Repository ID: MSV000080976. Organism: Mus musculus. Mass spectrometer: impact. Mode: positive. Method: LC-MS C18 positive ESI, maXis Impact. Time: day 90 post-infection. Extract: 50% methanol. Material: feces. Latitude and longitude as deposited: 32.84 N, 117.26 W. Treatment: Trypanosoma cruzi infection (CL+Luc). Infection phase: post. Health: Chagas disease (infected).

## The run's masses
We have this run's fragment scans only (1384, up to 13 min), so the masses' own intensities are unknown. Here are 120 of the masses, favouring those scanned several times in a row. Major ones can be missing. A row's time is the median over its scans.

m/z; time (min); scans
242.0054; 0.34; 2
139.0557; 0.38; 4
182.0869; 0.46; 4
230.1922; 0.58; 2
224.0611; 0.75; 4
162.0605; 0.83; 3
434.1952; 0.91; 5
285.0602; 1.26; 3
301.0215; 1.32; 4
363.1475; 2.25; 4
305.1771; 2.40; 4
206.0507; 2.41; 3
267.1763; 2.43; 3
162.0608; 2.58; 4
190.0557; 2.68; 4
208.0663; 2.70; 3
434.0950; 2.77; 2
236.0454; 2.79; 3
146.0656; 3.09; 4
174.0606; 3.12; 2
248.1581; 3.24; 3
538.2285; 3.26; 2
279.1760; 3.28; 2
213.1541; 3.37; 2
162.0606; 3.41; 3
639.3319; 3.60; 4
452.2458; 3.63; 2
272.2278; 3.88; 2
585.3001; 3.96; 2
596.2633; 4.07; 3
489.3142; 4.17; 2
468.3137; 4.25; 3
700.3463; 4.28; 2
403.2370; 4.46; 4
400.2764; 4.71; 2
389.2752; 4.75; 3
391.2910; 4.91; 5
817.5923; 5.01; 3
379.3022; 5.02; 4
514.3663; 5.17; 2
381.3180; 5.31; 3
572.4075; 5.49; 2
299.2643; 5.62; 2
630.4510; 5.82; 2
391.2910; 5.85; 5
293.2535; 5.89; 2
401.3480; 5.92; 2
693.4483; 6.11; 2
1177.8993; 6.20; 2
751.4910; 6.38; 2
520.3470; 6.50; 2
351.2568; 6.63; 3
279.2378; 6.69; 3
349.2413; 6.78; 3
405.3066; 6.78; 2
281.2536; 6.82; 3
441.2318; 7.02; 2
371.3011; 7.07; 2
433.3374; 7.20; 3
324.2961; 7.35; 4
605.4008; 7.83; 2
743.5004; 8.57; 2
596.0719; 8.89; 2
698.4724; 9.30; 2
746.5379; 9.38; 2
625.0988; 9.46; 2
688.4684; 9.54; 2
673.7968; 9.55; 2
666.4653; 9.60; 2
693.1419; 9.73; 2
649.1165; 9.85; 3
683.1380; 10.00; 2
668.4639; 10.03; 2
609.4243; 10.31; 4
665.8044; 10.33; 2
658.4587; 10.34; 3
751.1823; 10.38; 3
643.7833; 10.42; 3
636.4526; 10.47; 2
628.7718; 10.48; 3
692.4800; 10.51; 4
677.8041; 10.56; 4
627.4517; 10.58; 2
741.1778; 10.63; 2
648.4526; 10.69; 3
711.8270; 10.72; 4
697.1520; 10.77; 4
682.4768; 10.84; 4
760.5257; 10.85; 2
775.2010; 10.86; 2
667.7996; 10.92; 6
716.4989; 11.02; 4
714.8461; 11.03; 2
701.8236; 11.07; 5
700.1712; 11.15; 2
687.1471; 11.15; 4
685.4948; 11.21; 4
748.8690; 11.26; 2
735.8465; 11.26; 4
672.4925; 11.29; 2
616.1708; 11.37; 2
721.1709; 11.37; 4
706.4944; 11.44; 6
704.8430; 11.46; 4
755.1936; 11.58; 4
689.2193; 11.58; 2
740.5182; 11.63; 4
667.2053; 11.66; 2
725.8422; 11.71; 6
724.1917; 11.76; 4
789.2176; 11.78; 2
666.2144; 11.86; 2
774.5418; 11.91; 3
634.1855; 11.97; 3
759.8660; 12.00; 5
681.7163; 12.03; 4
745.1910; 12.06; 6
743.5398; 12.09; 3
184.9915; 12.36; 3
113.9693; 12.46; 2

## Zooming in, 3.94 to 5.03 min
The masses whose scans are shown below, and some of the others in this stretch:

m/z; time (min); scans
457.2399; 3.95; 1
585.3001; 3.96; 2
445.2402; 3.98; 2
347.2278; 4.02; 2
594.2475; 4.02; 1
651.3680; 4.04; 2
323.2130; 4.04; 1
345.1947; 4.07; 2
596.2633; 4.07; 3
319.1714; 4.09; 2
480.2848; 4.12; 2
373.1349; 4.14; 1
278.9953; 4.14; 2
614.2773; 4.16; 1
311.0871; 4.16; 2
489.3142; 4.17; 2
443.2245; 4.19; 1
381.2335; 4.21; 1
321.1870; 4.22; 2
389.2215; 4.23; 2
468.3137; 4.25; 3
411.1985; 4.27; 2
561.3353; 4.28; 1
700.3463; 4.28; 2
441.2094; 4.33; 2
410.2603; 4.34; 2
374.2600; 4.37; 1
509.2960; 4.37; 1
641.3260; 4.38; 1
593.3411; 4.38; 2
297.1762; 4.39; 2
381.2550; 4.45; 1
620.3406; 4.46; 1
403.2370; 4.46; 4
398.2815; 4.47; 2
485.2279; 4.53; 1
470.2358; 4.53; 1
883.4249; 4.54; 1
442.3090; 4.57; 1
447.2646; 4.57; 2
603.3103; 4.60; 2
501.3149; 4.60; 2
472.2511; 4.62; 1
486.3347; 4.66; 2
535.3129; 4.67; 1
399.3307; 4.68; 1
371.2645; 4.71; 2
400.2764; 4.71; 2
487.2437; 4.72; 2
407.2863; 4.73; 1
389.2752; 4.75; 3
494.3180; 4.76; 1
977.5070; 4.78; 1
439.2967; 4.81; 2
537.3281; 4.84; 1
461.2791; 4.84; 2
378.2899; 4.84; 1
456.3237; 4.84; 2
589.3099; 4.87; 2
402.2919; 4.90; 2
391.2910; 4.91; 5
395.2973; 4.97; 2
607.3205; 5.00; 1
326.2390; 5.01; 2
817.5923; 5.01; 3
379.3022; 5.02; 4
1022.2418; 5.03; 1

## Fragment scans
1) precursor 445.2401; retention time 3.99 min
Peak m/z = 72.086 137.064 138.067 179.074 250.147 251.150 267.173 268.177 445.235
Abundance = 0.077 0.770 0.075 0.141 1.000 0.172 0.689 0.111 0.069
C24H33N2O6+; most likely C24H32N2O6 as [M+H]+. No structure assigned. This scan alone may not settle the call.
Candidates for C24H32N2O6 [M+H]+, with the chance of each: JBIR-94, COc1cc(CCC(=O)NCCCCNC(=O)CCc2ccc(O)c(OC)c2)ccc1O 0.43; other 0.57
Fragment ions: 250.147 C14H20NO3+; 267.173 C14H23N2O3+; 445.235 C24H33N2O6+ precursor

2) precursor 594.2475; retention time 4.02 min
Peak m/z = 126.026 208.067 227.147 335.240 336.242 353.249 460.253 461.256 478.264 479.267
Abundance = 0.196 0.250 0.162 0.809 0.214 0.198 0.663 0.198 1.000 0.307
The ion is C26H44NO10S2+. Likely class: Steroids and steroid derivatives.
Fragment ions: 353.249 C24H33O2+

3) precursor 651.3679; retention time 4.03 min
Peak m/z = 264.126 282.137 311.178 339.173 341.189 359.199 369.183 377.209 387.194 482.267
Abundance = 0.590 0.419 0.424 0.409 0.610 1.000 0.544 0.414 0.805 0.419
C32H51N4O10+; most likely C32H50N4O10 as [M+H]+. No structure assigned. This scan alone may not settle the call.
Candidates for C32H50N4O10 [M+H]+, with the chance of each: CC(C)CC(NC(=O)C(Cc1ccccc1)NCC(=O)C(O)C(O)C(O)CO)C(=O)NC(CC(C)C)C(=O)N1CCCC1C(=O)O (in silico) 0.14; other 0.86
Fragment ions: 264.126 C14H18NO4+; 282.137 C14H20NO5+; 311.178 C19H23N2O2+; 339.173 C20H23N2O3+; 341.189 C20H25N2O3+; 359.199 C20H27N2O4+; 369.183 C21H25N2O4+; 377.209 C20H29N2O5+; 387.194 C21H27N2O5+

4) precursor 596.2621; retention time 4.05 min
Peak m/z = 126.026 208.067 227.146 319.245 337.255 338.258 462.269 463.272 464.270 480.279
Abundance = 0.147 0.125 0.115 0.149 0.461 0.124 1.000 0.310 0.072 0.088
Tentatively 3-Sulfocholyltaurine, CC(CCC(=O)NCCS(=O)(=O)O)C1CCC2C3C(O)CC4CC(OS(=O)(=O)O)CCC4(C)C3CC(O)C12C or a related isomer (C26H45NO10S2, [M+H]+). Likely class: Steroids and steroid derivatives.
Candidates for C26H45NO10S2 [M+H]+, with the chance of each: 3-Sulfocholyltaurine, CC(CCC(=O)NCCS(=O)(=O)O)C1CCC2C3C(O)CC4CC(OS(=O)(=O)O)CCC4(C)C3CC(O)C12C 0.40; CC(CCC(=O)NCCS(=O)(=O)O)C1CCC2C3C(OS(=O)(=O)O)CC4CC(O)CCC4(C)C3CC(O)C12C 0.13; CC(CCC(=O)NCCS(=O)(=O)O)C1CCC2C3C(OS(=O)(=O)O)C(O)C4CC(O)CCC4(C)C3CCC12C 0.06; other 0.41
Fragment ions: 208.067 C7H14NO4S+; 337.255 C24H33O+

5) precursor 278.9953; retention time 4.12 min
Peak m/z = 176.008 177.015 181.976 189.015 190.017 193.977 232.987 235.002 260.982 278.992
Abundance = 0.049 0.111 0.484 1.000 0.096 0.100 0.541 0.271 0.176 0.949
Ranked ion formulas (unconfirmed): C7H7N2O8S+ 0.10.

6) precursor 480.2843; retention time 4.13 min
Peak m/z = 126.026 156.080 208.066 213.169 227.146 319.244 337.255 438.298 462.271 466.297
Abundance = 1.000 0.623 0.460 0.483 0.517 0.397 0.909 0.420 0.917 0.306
Best ion formula, uncertain: C26H42NO5S+. Likely class: Steroids and steroid derivatives.
Fragment ions: 156.080 C11H10N+; 208.066 C7H14NO4S+; 213.169 C13H25S+; 319.244 C24H31+; 462.271 C26H40NO4S+ loss of H2O

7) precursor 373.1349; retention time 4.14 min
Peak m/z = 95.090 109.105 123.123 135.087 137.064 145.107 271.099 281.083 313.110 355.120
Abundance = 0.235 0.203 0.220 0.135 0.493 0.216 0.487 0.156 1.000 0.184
No annotation.

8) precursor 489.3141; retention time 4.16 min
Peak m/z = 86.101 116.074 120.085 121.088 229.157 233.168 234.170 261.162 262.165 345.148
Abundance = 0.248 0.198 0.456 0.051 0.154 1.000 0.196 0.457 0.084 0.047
Best ion formula, uncertain: C26H41N4O5+. This scan alone may not settle the call.
Fragment ions: 229.157 C11H21N2O3+; 233.168 C14H21N2O+; 261.162 C15H21N2O2+; 345.148 C18H21N2O5+

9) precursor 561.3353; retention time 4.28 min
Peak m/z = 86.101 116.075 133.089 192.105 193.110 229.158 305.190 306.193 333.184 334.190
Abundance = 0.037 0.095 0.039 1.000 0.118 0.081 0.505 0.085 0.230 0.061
Best ion formula, uncertain: C29H45N4O7+.

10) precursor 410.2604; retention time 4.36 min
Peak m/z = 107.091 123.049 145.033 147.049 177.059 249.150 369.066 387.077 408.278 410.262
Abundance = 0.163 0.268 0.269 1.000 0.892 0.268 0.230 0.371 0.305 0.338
No confident match or formula.

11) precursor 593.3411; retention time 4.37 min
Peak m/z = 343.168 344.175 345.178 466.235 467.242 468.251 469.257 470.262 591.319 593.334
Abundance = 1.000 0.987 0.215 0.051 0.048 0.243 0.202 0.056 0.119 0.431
C33H45N4O6+; most likely C33H44N4O6 as [M+H]+. No structure assigned. Likely class: Tetrapyrroles and derivatives.
Candidates for C33H44N4O6 [M+H]+, with the chance of each: CCC1=C(C)C(=O)NC1CC1=NC(=Cc2[nH]c(CC3NC(=O)C(CC)C3C)c(C)c2CCC(=O)O)C(CCC(=O)O)=C1C (in silico) 0.12; CCC=C(C)C(Cc1[nH]c(C=C2N=C(CC3NC(=O)C(C)=C3CC)C(C)=C2CCC(=O)O)c(CCC(=O)O)c1C)NC=O 0.04; other 0.84
Fragment ions: 343.168 C19H23N2O4+; 466.235 C26H32N3O5+; 467.242 C28H35O6+; 468.251 C26H34N3O5+; 469.257 C28H37O6+; 593.334 C33H45N4O6+ precursor

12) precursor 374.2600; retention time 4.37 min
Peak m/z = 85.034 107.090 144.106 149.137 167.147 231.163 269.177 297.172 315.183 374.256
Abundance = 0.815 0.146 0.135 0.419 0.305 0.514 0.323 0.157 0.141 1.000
Best ion formula, uncertain: C19H36NO6+. Some main peaks are unassigned, so the spectrum may be mixed.

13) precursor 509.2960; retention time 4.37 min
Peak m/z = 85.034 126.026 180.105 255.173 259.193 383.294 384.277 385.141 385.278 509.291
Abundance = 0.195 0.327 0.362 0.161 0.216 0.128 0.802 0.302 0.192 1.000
C23H45N2O8S+; most likely C23H44N2O8S as [M+H]+. No structure assigned. This scan alone may not settle the call.
Candidates for C23H44N2O8S [M+H]+, with the chance of each: C[N+](C)(C)CC(CC(=O)[O-])OC(=O)CCCCCCCCCCCCC(=O)NCCS(=O)(=O)O (in silico) 0.16; other 0.84
Fragment ions: 180.105 C7H18NO2S+; 255.173 C13H23N2O3+; 259.193 C14H27O4+; 383.294 C21H39N2O4+; 384.277 C21H38NO5+; 509.291 C23H45N2O8S+ precursor

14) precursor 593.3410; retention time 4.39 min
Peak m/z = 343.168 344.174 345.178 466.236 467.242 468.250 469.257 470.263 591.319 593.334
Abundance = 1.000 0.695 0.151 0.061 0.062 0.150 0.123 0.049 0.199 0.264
C33H45N4O6+; most likely C33H44N4O6 as [M+H]+. No structure assigned. Likely class: Tetrapyrroles and derivatives. This scan alone may not settle the call.
Candidates for C33H44N4O6 [M+H]+, with the chance of each: CCC1=C(C)C(=O)NC1CC1=NC(=Cc2[nH]c(CC3NC(=O)C(CC)C3C)c(C)c2CCC(=O)O)C(CCC(=O)O)=C1C (in silico) 0.10; CCC=C(C)C(Cc1[nH]c(C=C2N=C(CC3NC(=O)C(C)=C3CC)C(C)=C2CCC(=O)O)c(CCC(=O)O)c1C)NC=O 0.03; other 0.87
Fragment ions: 343.168 C19H23N2O4+; 466.236 C26H32N3O5+; 467.242 C28H35O6+; 468.250 C26H34N3O5+; 469.257 C28H37O6+; 593.334 C33H45N4O6+ precursor

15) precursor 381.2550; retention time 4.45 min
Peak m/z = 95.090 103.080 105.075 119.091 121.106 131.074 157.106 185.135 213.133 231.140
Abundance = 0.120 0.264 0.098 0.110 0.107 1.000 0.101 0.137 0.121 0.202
Best ion formula, uncertain: C24H33N2O2+.
Fragment ions: 185.135 C14H17+; 231.140 C15H19O2+

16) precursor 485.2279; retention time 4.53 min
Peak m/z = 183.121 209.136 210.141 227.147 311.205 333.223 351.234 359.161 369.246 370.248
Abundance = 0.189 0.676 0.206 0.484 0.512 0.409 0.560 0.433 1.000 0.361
C24H37O8S+; most likely C24H36O8S as [M+H]+. No structure assigned. Likely class: Steroids and steroid derivatives.
Fragment ions: 183.121 C11H19S+; 209.136 C13H21S+; 227.147 C13H23OS+; 351.234 C21H35O2S+; 369.246 C21H37O3S+

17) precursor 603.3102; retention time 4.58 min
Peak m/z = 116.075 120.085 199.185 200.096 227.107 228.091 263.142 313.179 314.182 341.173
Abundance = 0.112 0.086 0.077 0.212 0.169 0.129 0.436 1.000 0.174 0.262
Best ion formula, uncertain: C30H43N4O9+.
Fragment ions: 313.179 C15H25N2O5+; 341.173 C16H25N2O6+

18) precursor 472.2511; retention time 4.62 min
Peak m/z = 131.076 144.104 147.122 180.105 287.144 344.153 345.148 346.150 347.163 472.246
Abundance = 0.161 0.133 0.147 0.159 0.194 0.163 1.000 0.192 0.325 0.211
Best ion formula, uncertain: C25H34N3O6+. This scan alone may not settle the call.
Fragment ions: 144.104 C7H14NO2+; 180.105 C10H14NO2+; 344.153 C19H22NO5+; 472.246 C25H34N3O6+ precursor

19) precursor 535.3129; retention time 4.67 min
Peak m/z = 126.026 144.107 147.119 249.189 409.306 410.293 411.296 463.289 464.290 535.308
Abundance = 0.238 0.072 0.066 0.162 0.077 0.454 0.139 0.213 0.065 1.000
Best ion formula, uncertain: C25H47N2O8S+.
Candidates for C25H46N2O8S [M+H]+, with the chance of each: C[N+](C)(C)CC(CC(=O)[O-])OC(=O)CCCCCCCC=CCCCCCC(=O)NCCS(=O)(=O)O (in silico) 0.22; other 0.78
Fragment ions: 409.306 C23H41N2O4+; 463.289 C22H43N2O6S+ loss of C3H4O2; 535.308 C25H47N2O8S+ precursor

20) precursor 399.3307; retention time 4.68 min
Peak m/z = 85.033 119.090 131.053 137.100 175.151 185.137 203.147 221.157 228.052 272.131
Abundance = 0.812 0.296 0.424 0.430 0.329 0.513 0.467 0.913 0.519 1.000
Best ion formula, uncertain: C27H43O2+. This scan alone may not settle the call. Some main peaks are unassigned, so the spectrum may be mixed.

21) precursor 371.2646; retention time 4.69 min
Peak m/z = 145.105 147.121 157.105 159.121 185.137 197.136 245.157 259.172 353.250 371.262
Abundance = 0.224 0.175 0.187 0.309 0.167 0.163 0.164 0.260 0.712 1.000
Ranked ion formulas (unconfirmed): C21H39O3S+ 0.12.

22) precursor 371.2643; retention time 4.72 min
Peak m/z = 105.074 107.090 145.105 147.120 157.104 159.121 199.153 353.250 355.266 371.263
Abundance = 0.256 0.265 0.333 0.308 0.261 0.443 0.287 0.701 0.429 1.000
Best ion formula, uncertain: C24H35O3+. May be an in-source fragment. Some main peaks are unassigned, so the spectrum may be mixed.

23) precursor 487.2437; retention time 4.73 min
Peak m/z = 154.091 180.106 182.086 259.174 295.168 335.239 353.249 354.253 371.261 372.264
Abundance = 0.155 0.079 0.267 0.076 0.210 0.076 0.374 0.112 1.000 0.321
Best ion formula, uncertain: C24H39O8S+.

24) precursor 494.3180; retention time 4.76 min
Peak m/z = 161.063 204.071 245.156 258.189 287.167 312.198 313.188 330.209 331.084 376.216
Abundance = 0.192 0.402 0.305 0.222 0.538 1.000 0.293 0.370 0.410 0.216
Best ion formula, uncertain: C27H44NO7+. The call may need more than this one scan. Some main peaks are unassigned, so the spectrum may be mixed.

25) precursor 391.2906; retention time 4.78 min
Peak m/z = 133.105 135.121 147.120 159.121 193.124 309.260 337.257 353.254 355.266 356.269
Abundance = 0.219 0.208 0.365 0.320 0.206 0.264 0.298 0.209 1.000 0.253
Ranked ion formulas (unconfirmed): C21H43O4S+ 0.20. Neutral losses: 3 H2O to 337.257.

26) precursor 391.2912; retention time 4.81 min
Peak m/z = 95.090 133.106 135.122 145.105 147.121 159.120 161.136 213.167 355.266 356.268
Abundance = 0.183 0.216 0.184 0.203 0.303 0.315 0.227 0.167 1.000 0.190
Ranked ion formulas (unconfirmed): C21H43O4S+ 0.09.

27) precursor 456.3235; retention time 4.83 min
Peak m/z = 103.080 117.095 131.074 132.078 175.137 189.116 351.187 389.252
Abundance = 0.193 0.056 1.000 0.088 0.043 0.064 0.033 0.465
Best ion formula, uncertain: C21H46NO9+. This scan alone may not settle the call.
Fragment ions: 389.252 C20H37O7+

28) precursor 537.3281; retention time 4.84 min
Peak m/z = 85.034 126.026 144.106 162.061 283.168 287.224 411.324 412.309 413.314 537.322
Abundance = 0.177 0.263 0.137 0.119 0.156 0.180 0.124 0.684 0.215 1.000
Best ion formula, uncertain: C25H49N2O8S+. This scan alone may not settle the call.
Candidates for C25H48N2O8S [M+H]+, with the chance of each: C[N+](C)(C)CC(CC(=O)[O-])OC(=O)CCCCCCCCCCCCCCC(=O)NCCS(=O)(=O)O (in silico) 0.14; other 0.86
Fragment ions: 162.061 C6H12NO2S+; 287.224 C16H31O4+; 411.324 C23H43N2O4+; 412.309 C23H42NO5+; 537.322 C25H49N2O8S+ precursor

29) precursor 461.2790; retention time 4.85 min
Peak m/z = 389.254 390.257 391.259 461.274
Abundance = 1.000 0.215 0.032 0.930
Best ion formula, uncertain: C21H42NaO9+. This scan alone may not settle the call.
Candidates for C21H42O9 [M+Na]+, with the chance of each: CC(O)COC(C)COC(C)COC(C)COC(C)COC(C)COCCC(=O)O 0.13; CC(O)COC(C)COC(C)COC(C)COC(C)COC(C)COC(C)C(=O)O (in silico) 0.06; other 0.81

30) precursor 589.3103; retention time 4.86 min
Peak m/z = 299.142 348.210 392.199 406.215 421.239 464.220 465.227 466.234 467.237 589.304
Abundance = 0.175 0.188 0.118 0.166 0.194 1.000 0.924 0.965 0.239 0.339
C33H41N4O6+; most likely C33H40N4O6 as [M+H]+. No structure assigned. Likely class: Tetrapyrroles and derivatives.
Candidates for C33H40N4O6 [M+H]+, with the chance of each: CC=C1C(=CC2=NC(=Cc3[nH]c(CC4NC(=O)C(CC)=C4C)c(C)c3CCC(=O)O)C(CCC(=O)O)=C2C)NC(=O)C1C (in silico) 0.13; other 0.87
Fragment ions: 299.142 C17H19N2O3+; 348.210 C22H26N3O+; 392.199 C23H26N3O3+; 406.215 C24H28N3O3+; 464.220 C26H30N3O5+; 465.227 C28H33O6+; 466.234 C26H32N3O5+; 589.304 C33H41N4O6+ precursor

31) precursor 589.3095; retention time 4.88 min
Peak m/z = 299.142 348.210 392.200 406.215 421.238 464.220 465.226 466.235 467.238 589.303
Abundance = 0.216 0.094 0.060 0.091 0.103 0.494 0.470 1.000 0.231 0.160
C33H41N4O6+; most likely C33H40N4O6 as [M+H]+. No structure assigned. Likely class: Tetrapyrroles and derivatives.
Candidates for C33H40N4O6 [M+H]+, with the chance of each: CC=C1C(=CC2=NC(=Cc3[nH]c(CC4NC(=O)C(CC)=C4C)c(C)c3CCC(=O)O)C(CCC(=O)O)=C2C)NC(=O)C1C (in silico) 0.13; other 0.87
Fragment ions: 299.142 C17H19N2O3+; 348.210 C22H26N3O+; 406.215 C24H28N3O3+; 464.220 C26H30N3O5+; 465.226 C28H33O6+; 466.235 C26H32N3O5+; 589.303 C33H41N4O6+ precursor

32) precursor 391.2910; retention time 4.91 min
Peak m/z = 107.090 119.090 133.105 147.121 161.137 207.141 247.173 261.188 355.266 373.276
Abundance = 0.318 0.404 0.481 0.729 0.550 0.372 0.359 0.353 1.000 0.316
Ranked ion formulas (unconfirmed): C21H43O4S+ 0.13.

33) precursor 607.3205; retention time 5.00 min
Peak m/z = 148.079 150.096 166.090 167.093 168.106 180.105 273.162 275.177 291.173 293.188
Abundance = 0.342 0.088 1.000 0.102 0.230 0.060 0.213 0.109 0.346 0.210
Best ion formula, uncertain: C33H43N4O7+. Some main peaks are unassigned, so the spectrum may be mixed.

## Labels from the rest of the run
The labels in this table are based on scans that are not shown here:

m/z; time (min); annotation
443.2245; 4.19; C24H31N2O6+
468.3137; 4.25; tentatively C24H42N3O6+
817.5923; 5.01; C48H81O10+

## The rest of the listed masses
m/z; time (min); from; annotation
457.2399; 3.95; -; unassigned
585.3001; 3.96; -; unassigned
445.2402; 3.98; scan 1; probably C24H32N2O6 [M+H]+
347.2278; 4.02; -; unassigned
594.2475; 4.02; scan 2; C26H44NO10S2+
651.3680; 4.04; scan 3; probably C32H50N4O10 [M+H]+
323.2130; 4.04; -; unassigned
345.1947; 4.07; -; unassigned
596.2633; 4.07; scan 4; tentatively 3-Sulfocholyltaurine or an isomer, C26H45NO10S2 [M+H]+
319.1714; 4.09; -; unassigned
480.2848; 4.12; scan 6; tentatively C26H42NO5S+
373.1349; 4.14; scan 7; unassigned
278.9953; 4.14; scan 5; unassigned
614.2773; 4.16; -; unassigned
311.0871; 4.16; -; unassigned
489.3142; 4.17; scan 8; tentatively C26H41N4O5+
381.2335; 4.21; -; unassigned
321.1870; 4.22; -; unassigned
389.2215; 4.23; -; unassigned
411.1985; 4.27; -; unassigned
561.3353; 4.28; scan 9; tentatively C29H45N4O7+
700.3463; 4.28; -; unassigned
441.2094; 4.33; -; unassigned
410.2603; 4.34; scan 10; unassigned
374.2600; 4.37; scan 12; tentatively C19H36NO6+ (the spectrum may be mixed)
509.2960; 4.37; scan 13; probably C23H44N2O8S [M+H]+
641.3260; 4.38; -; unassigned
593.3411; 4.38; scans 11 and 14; probably C33H44N4O6 [M+H]+
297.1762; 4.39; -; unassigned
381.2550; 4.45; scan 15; tentatively C24H33N2O2+
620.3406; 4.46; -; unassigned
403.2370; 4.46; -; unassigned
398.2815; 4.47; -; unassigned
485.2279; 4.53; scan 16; probably C24H36O8S [M+H]+
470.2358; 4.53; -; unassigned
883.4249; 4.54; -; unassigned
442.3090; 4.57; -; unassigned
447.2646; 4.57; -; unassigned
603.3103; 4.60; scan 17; tentatively C30H43N4O9+
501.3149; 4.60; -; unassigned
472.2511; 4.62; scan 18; tentatively C25H34N3O6+
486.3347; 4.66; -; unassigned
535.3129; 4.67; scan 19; tentatively C25H47N2O8S+
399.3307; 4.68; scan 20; tentatively C27H43O2+ (the spectrum may be mixed)
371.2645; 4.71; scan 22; tentatively C24H35O3+ (the spectrum may be mixed)
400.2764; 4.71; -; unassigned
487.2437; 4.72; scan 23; tentatively C24H39O8S+
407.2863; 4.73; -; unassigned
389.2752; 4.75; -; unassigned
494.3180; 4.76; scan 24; tentatively C27H44NO7+ (the spectrum may be mixed)
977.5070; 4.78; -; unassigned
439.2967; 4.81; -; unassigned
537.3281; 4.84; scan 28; tentatively C25H49N2O8S+
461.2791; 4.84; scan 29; tentatively C21H42NaO9+
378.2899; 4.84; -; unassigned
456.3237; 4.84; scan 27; tentatively C21H46NO9+
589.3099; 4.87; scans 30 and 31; probably C33H40N4O6 [M+H]+
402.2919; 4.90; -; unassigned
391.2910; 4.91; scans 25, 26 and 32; unassigned
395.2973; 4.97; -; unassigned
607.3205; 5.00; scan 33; tentatively C33H43N4O7+ (the spectrum may be mixed)
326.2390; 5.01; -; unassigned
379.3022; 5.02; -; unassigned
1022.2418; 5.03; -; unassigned